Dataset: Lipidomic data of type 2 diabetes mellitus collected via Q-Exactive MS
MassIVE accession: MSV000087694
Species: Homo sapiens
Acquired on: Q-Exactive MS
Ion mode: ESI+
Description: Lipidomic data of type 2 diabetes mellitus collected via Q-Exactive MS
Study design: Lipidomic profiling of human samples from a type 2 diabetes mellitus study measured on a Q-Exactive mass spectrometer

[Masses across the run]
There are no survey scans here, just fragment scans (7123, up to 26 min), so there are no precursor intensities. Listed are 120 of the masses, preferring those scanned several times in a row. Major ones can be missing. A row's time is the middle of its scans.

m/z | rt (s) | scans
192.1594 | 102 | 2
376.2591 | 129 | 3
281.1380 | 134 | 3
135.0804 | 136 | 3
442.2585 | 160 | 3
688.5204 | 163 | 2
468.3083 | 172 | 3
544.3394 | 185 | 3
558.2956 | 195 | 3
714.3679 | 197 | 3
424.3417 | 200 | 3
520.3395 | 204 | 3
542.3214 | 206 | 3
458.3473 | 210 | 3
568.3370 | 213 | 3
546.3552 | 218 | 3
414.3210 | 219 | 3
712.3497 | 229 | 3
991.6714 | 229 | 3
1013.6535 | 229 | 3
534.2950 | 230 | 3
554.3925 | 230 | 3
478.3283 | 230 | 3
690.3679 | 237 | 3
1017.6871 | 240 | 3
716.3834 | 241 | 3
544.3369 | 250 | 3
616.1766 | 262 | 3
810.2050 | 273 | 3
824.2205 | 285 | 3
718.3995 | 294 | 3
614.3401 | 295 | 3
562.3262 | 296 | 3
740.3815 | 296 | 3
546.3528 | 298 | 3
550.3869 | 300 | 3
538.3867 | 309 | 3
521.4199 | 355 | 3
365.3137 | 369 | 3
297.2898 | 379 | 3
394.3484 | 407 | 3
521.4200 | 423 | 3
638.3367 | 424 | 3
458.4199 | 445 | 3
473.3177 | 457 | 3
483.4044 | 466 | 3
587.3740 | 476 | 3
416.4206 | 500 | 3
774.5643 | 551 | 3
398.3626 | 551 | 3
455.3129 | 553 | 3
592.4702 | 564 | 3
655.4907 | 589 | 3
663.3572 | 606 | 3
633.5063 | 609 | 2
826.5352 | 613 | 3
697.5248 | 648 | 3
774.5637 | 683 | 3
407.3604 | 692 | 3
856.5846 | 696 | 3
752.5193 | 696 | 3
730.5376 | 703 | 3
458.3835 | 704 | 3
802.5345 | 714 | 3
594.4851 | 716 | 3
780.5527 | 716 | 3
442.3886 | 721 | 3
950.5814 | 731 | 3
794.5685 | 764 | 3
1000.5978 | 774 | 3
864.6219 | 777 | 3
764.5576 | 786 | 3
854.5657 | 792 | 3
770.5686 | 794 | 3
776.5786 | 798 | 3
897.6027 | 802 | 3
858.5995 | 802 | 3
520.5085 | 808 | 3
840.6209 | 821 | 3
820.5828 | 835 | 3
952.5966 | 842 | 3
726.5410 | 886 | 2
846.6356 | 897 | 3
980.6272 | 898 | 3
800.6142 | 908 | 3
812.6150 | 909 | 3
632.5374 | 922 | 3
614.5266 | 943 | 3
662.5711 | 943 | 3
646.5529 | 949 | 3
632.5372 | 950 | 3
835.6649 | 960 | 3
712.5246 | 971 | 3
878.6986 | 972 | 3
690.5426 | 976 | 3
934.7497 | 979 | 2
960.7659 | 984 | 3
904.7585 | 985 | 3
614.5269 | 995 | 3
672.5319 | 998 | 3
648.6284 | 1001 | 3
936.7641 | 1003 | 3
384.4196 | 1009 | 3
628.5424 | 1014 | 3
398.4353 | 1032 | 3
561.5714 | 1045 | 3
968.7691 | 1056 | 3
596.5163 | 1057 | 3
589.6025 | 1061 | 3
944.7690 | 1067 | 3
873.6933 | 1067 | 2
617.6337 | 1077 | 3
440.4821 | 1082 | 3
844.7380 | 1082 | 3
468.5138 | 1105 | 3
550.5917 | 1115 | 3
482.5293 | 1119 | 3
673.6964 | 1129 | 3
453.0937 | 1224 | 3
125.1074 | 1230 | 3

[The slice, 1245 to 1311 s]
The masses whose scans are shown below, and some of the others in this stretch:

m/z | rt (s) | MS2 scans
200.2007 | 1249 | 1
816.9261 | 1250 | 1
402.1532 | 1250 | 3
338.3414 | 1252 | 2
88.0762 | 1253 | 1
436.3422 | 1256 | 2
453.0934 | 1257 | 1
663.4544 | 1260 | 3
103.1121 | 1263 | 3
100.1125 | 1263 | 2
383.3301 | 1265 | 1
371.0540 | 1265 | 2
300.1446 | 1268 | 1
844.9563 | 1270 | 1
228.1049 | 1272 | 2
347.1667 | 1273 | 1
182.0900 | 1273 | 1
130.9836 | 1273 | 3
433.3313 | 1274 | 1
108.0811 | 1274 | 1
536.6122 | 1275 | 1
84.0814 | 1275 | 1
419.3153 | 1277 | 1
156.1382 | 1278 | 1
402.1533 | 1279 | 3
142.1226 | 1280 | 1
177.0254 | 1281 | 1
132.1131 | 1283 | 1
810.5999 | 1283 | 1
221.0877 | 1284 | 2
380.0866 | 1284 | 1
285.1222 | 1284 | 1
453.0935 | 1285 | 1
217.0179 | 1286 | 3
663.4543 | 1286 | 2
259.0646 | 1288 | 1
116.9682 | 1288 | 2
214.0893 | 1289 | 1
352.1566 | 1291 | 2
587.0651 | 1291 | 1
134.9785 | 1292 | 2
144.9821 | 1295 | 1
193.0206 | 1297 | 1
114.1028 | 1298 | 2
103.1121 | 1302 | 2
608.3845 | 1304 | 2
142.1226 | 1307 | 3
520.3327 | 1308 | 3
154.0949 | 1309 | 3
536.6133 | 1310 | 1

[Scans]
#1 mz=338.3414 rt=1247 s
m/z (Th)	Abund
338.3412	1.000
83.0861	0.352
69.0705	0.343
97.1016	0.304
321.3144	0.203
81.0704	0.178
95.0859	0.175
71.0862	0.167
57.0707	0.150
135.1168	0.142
C22H44NO+; most likely C22H43NO as [M+H]+. No structure assigned. Likely class: Fatty Acyls.

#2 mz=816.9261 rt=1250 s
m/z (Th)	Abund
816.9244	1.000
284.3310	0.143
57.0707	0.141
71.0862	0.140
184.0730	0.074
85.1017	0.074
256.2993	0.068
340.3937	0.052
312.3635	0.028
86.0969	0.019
By mass alone: 86.0969 C5H12N+, 85.1017 C6H13+, 71.0862 C5H11+.

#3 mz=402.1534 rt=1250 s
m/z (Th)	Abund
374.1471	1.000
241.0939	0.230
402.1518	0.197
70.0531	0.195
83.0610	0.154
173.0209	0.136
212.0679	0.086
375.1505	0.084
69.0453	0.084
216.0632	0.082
By mass alone: 83.0610 C4H7N2+, 69.0453 C3H5N2+.

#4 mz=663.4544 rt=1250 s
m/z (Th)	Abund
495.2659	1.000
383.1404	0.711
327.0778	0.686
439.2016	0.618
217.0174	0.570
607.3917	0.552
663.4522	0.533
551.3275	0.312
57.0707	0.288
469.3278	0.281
Likely Tris(2,4-di-tert-butylphenyl)phosphate, CC(C)(C)c1ccc(OP(=O)(Oc2ccc(C(C)(C)C)cc2C(C)(C)C)Oc2ccc(C(C)(C)C)cc2C(C)(C)C)c(C(C)(C)C)c1 or a close isomer (C42H63O4P, [M+H]+). Likely class: Organic phosphoric acids and derivatives.
Candidates for C42H63O4P [M+H]+, with the chance of each: Tris(2,4-di-tert-butylphenyl)phosphate, CC(C)(C)c1ccc(OP(=O)(Oc2ccc(C(C)(C)C)cc2C(C)(C)C)Oc2ccc(C(C)(C)C)cc2C(C)(C)C)c(C(C)(C)C)c1: 0.47; tris(3,5-ditert-butylphenyl) phosphate, CC(C)(C)c1cc(OP(=O)(Oc2cc(C(C)(C)C)cc(C(C)(C)C)c2)Oc2cc(C(C)(C)C)cc(C(C)(C)C)c2)cc(C(C)(C)C)c1: 0.05; tris[2-(2,4,4-trimethylpentan-2-yl)phenyl] phosphate, CC(C)(C)CC(C)(C)c1ccccc1OP(=O)(Oc1ccccc1C(C)(C)CC(C)(C)C)Oc1ccccc1C(C)(C)CC(C)(C)C: 0.05; not listed: 0.43

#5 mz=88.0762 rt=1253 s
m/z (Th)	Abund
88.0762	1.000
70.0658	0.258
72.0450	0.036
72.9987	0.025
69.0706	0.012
The ion is C4H10NO+.
Candidates, with the chance of each: Diethanolamine, OCCNCCO as [M+H-H2O]+: 0.28; 1,2-dimethylaziridin-2-ol, CN1CC1(C)O as [M+H]+: 0.05; 2-(1-Aziridinyl)ethanol, OCCN1CC1 as [M+H]+: 0.04; not listed: 0.63

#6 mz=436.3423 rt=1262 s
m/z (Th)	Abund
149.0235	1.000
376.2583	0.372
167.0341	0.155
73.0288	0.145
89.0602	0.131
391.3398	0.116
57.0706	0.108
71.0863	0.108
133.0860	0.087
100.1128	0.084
[M+NH4]+ of C26H42O4; a weak lead is Diisononyl phthalate, CC(C)CCCCCCOC(=O)c1ccccc1C(=O)OCCCCCCC(C)C or something close to it.

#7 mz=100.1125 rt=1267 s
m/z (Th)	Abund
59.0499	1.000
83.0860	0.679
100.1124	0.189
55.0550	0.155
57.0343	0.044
The ion is C6H14N+.

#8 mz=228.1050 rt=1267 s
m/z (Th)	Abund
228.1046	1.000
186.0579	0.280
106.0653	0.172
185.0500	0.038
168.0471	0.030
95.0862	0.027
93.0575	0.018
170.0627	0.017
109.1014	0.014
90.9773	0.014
Ion formula probably C11H18NO2S+. This spectrum alone may not be enough to confirm it.

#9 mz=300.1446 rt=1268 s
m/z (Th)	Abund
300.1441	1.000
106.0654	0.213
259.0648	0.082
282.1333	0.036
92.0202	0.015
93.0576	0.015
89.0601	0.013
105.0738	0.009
By mass alone: 106.0654 C7H8N+, 89.0601 C4H9O2+.

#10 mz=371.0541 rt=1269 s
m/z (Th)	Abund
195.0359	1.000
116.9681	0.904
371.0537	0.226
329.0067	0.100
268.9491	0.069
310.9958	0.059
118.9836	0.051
Reads as metal adduct ion.

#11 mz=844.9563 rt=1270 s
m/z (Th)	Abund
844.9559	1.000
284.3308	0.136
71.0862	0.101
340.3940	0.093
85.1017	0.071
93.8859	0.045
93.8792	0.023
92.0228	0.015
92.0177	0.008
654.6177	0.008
By mass alone: 85.1017 C6H13+, 71.0862 C5H11+.

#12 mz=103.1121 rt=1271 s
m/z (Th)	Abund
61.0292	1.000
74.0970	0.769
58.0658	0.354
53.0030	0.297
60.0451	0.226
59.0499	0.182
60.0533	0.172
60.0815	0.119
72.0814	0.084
By mass alone: 74.0970 C4H12N+, 72.0814 C4H10N+, 60.0815 C3H10N+.

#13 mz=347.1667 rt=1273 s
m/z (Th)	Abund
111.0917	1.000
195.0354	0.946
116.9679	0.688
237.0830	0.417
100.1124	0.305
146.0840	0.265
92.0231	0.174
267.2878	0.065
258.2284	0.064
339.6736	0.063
By mass alone: 111.0917 C6H11N2+, 100.1124 C6H14N+.

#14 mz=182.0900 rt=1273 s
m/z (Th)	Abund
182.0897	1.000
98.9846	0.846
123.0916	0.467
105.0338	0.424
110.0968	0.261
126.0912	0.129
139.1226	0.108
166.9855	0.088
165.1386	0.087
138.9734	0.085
The ion is C6H13N3NaO2+. This ion alone may not settle the call.

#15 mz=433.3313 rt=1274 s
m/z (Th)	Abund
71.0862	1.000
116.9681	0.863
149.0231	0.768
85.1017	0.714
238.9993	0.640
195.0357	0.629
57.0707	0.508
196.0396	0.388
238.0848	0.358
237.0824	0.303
[M+H]+ of C27H44O4; a weak lead is 1-O-decyl 2-O-(7-methyloctyl) benzene-1,2-dicarboxylate, CCCCCCCCCCOC(=O)c1ccccc1C(=O)OCCCCCCC(C)C or something close to it. Some main peaks are unassigned, so the spectrum may be mixed.

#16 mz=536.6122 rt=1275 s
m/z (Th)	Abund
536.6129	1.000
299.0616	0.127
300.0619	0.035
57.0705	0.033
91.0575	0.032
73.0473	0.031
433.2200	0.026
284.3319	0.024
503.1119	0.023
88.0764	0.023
Ion formula probably C37H78N+. This scan alone may not settle the call.

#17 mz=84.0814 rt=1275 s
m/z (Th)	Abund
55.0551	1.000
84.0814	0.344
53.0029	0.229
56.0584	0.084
Ion formula probably C5H10N+.

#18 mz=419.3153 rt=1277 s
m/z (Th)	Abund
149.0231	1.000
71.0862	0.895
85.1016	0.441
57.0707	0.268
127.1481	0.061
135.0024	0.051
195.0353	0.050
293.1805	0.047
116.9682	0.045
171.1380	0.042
C26H43O4+; most likely C26H42O4 as [M+H]+. No structure assigned.

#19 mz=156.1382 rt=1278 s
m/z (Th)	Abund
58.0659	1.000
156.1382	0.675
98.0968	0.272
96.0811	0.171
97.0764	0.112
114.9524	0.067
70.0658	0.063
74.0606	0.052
Tentatively Triacetonamine, CC1(C)CC(=O)CC(C)(C)N1 (C9H17NO, [M+H]+).
Candidates for C9H17NO [M+H]+, with the chance of each: Triacetonamine, CC1(C)CC(=O)CC(C)(C)N1: 0.65; not listed: 0.35

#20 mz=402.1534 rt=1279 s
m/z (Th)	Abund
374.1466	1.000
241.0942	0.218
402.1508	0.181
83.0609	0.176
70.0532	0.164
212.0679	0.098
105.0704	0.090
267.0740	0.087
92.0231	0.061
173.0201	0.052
Candidate ion formulas, none certain: C15H22ClN9NaO+, score 0.32. By mass alone: 105.0704 C8H9+, 83.0609 C4H7N2+.

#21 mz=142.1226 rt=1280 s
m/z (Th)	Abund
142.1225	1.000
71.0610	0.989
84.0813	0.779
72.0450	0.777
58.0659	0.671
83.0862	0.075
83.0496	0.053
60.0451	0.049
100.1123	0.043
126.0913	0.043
The ion is C8H16NO+.

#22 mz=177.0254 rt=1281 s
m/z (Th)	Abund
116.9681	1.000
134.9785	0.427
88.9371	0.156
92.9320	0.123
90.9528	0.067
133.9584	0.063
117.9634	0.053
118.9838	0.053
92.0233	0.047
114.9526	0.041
Reads as inorganic or metal-containing ion.

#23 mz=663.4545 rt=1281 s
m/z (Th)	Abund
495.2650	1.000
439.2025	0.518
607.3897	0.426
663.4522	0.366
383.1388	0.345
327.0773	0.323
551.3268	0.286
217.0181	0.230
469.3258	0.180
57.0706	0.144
The ion is C42H64O4P+.

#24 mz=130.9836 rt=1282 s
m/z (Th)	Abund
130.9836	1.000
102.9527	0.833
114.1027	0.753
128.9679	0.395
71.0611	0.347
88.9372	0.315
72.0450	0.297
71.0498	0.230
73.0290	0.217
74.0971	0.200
Mass differences fit C2H4 to 102.9527, C3H6 to 88.9372.

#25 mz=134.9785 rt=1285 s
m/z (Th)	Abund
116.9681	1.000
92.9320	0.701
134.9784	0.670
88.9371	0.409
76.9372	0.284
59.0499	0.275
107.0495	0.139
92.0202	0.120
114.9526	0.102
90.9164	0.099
Reads as inorganic or metal-containing ion.

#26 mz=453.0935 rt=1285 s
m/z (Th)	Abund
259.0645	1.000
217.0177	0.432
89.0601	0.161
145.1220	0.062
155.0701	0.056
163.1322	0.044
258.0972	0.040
By mass alone: 155.0701 C8H11O3+, 89.0601 C4H9O2+. Possible markers: 89.0601 (polyethylene glycol unit).

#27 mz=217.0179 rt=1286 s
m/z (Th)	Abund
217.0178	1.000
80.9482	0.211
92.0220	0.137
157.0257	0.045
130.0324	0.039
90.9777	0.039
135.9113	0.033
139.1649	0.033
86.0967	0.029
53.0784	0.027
Reads as inorganic or metal-containing ion. This scan alone may not settle the call.

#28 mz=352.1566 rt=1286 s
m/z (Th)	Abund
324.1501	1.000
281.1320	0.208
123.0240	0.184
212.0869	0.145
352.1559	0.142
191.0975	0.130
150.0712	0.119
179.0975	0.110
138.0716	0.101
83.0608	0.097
By mass alone: 83.0608 C4H7N2+.

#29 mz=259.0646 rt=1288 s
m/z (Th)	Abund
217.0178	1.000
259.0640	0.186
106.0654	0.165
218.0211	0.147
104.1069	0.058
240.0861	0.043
Candidate ion formulas, none certain: C12H11N4OS+, score 0.52. If right, neutral C12H10N4OS, [M+H]+. Mass differences fit C3H6 to 217.0178. By mass alone: 106.0654 C7H8N+.

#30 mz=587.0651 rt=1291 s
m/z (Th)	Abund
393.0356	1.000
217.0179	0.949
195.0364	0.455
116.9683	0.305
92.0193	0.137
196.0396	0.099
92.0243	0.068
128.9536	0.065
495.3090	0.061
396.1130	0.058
By mass alone: 92.0243 C4H2N3+.

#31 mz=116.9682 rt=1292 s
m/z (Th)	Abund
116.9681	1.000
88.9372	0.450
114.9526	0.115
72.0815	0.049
Reads as inorganic or metal-containing ion.

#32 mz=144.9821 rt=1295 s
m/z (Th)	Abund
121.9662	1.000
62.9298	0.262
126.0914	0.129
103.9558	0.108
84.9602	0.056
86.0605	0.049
Reads as inorganic or metal-containing ion. This scan alone may not settle the call.

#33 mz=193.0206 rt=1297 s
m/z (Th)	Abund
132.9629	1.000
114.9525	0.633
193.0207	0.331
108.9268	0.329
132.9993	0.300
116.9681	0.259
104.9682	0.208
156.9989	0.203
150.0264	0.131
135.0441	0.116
Mass differences fit 2 H2O to 156.9989, C2H4O2 to 132.9993.

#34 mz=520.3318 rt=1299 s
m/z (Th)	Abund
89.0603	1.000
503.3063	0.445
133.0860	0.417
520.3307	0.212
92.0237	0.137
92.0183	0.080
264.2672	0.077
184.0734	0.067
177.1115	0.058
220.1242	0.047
Tentatively undecaethylene glycol, OCCOCCOCCOCCOCCOCCOCCOCCOCCOCCOCCO (C22H46O12, [M+NH4]+).
Candidates for C22H46O12 [M+NH4]+, with the chance of each: undecaethylene glycol, OCCOCCOCCOCCOCCOCCOCCOCCOCCOCCOCCO: 0.60; not listed: 0.40

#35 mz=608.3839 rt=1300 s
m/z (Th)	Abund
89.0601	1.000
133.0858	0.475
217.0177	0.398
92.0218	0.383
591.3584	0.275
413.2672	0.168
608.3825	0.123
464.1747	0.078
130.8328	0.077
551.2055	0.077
Likely HO-PEG13-OH, OCCOCCOCCOCCOCCOCCOCCOCCOCCOCCOCCOCCOCCO or a close isomer (C26H54O14, [M+NH4]+).
Candidates for C26H54O14 [M+NH4]+, with the chance of each: HO-PEG13-OH, OCCOCCOCCOCCOCCOCCOCCOCCOCCOCCOCCOCCOCCO: 0.35; not listed: 0.65

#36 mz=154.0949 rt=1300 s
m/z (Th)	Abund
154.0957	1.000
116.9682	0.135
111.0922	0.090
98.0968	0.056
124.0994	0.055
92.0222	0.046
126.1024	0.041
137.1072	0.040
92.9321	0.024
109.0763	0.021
The ion is C5H13N3NaO+. This ion alone may not settle the call.

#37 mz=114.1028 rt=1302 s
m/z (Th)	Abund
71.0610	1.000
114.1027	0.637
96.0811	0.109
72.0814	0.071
C5H12N3+; most likely C5H11N3 as [M+H]+. No structure assigned.

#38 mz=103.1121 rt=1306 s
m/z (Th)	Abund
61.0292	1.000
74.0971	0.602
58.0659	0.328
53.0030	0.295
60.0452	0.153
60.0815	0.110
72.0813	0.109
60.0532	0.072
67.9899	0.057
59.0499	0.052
By mass alone: 74.0971 C4H12N+, 72.0813 C4H10N+.

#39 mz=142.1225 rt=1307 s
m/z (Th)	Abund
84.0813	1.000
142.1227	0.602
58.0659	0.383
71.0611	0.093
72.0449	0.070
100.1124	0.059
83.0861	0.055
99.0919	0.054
C8H16NO+; most likely C8H15NO as [M+H]+. No structure assigned.

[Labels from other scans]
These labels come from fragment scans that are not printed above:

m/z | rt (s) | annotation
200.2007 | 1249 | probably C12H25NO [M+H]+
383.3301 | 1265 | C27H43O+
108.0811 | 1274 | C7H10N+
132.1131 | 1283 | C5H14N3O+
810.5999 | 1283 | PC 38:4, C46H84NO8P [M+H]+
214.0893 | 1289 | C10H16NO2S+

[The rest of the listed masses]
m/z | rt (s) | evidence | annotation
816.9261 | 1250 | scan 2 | unlabelled
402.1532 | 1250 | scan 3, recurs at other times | unlabelled (perhaps background, or a peak's tail)
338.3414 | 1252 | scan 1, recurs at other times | probably C22H43NO [M+H]+ (perhaps background, or a peak's tail)
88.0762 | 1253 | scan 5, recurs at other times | C4H10NO+ (perhaps background, or a peak's tail)
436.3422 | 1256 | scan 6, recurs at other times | tentatively Diisononyl phthalate or an isomer, C26H42O4 [M+NH4]+, usually a lab contaminant (perhaps background, or a peak's tail)
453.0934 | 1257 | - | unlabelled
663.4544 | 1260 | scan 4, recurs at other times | likely Tris(2,4-di-tert-butylphenyl)phosphate or an isomer, C42H63O4P [M+H]+, usually a lab contaminant (perhaps background, or a peak's tail)
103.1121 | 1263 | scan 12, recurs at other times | unlabelled (perhaps background, or a peak's tail)
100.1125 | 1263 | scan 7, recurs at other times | probably C6H14N+ (perhaps background, or a peak's tail)
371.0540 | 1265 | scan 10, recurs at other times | probably a metal adduct ion (perhaps background, or a peak's tail)
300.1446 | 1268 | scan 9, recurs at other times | unlabelled (perhaps background, or a peak's tail)
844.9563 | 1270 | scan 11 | unlabelled
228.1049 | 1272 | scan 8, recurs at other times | tentatively C11H18NO2S+ (perhaps background, or a peak's tail)
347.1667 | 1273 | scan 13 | unlabelled
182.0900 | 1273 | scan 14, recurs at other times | probably C6H13N3NaO2+ (perhaps background, or a peak's tail)
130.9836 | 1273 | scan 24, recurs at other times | unlabelled (perhaps background, or a peak's tail)
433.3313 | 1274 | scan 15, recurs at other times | tentatively 1-O-decyl 2-O-(7-methyloctyl) benzene-1,2-dicarboxylate or an isomer, C27H44O4 [M+H]+ (the spectrum may be mixed), usually a lab contaminant (perhaps background, or a peak's tail)
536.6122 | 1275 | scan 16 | tentatively C37H78N+
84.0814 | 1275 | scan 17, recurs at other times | tentatively C5H10N+ (perhaps background, or a peak's tail)
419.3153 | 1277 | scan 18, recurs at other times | probably C26H42O4 [M+H]+ (perhaps background, or a peak's tail)
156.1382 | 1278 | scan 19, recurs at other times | tentatively Triacetonamine, C9H17NO [M+H]+, usually a lab contaminant (perhaps background, or a peak's tail)
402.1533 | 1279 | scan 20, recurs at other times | unlabelled (perhaps background, or a peak's tail)
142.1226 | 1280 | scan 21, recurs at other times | C8H16NO+ (perhaps background, or a peak's tail)
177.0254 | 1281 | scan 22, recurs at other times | probably an inorganic or metal-containing ion (perhaps background, or a peak's tail)
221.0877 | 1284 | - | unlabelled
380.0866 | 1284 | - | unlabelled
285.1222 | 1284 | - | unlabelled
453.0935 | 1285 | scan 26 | unlabelled
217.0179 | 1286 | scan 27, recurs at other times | probably an inorganic or metal-containing ion (perhaps background, or a peak's tail)
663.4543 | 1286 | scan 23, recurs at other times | probably C42H64O4P+ (perhaps background, or a peak's tail)
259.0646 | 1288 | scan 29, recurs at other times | unlabelled (perhaps background, or a peak's tail)
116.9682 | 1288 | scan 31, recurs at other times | probably an inorganic or metal-containing ion (perhaps background, or a peak's tail)
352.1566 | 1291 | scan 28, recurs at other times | unlabelled (perhaps background, or a peak's tail)
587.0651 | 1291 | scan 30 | unlabelled
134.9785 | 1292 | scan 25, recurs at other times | probably an inorganic or metal-containing ion (perhaps background, or a peak's tail)
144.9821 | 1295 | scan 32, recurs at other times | probably an inorganic or metal-containing ion (perhaps background, or a peak's tail)
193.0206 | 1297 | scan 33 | unlabelled
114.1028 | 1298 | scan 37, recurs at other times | probably C5H11N3 [M+H]+ (perhaps background, or a peak's tail)
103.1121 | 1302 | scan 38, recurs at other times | unlabelled (perhaps background, or a peak's tail)
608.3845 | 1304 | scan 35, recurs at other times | likely HO-PEG13-OH or an isomer, C26H54O14 [M+NH4]+, usually a lab contaminant (perhaps background, or a peak's tail)
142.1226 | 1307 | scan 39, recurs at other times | probably C8H15NO [M+H]+ (perhaps background, or a peak's tail)
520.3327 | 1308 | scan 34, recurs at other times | tentatively undecaethylene glycol, C22H46O12 [M+NH4]+, usually a lab contaminant (perhaps background, or a peak's tail)
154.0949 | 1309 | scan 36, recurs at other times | probably C5H13N3NaO+ (perhaps background, or a peak's tail)
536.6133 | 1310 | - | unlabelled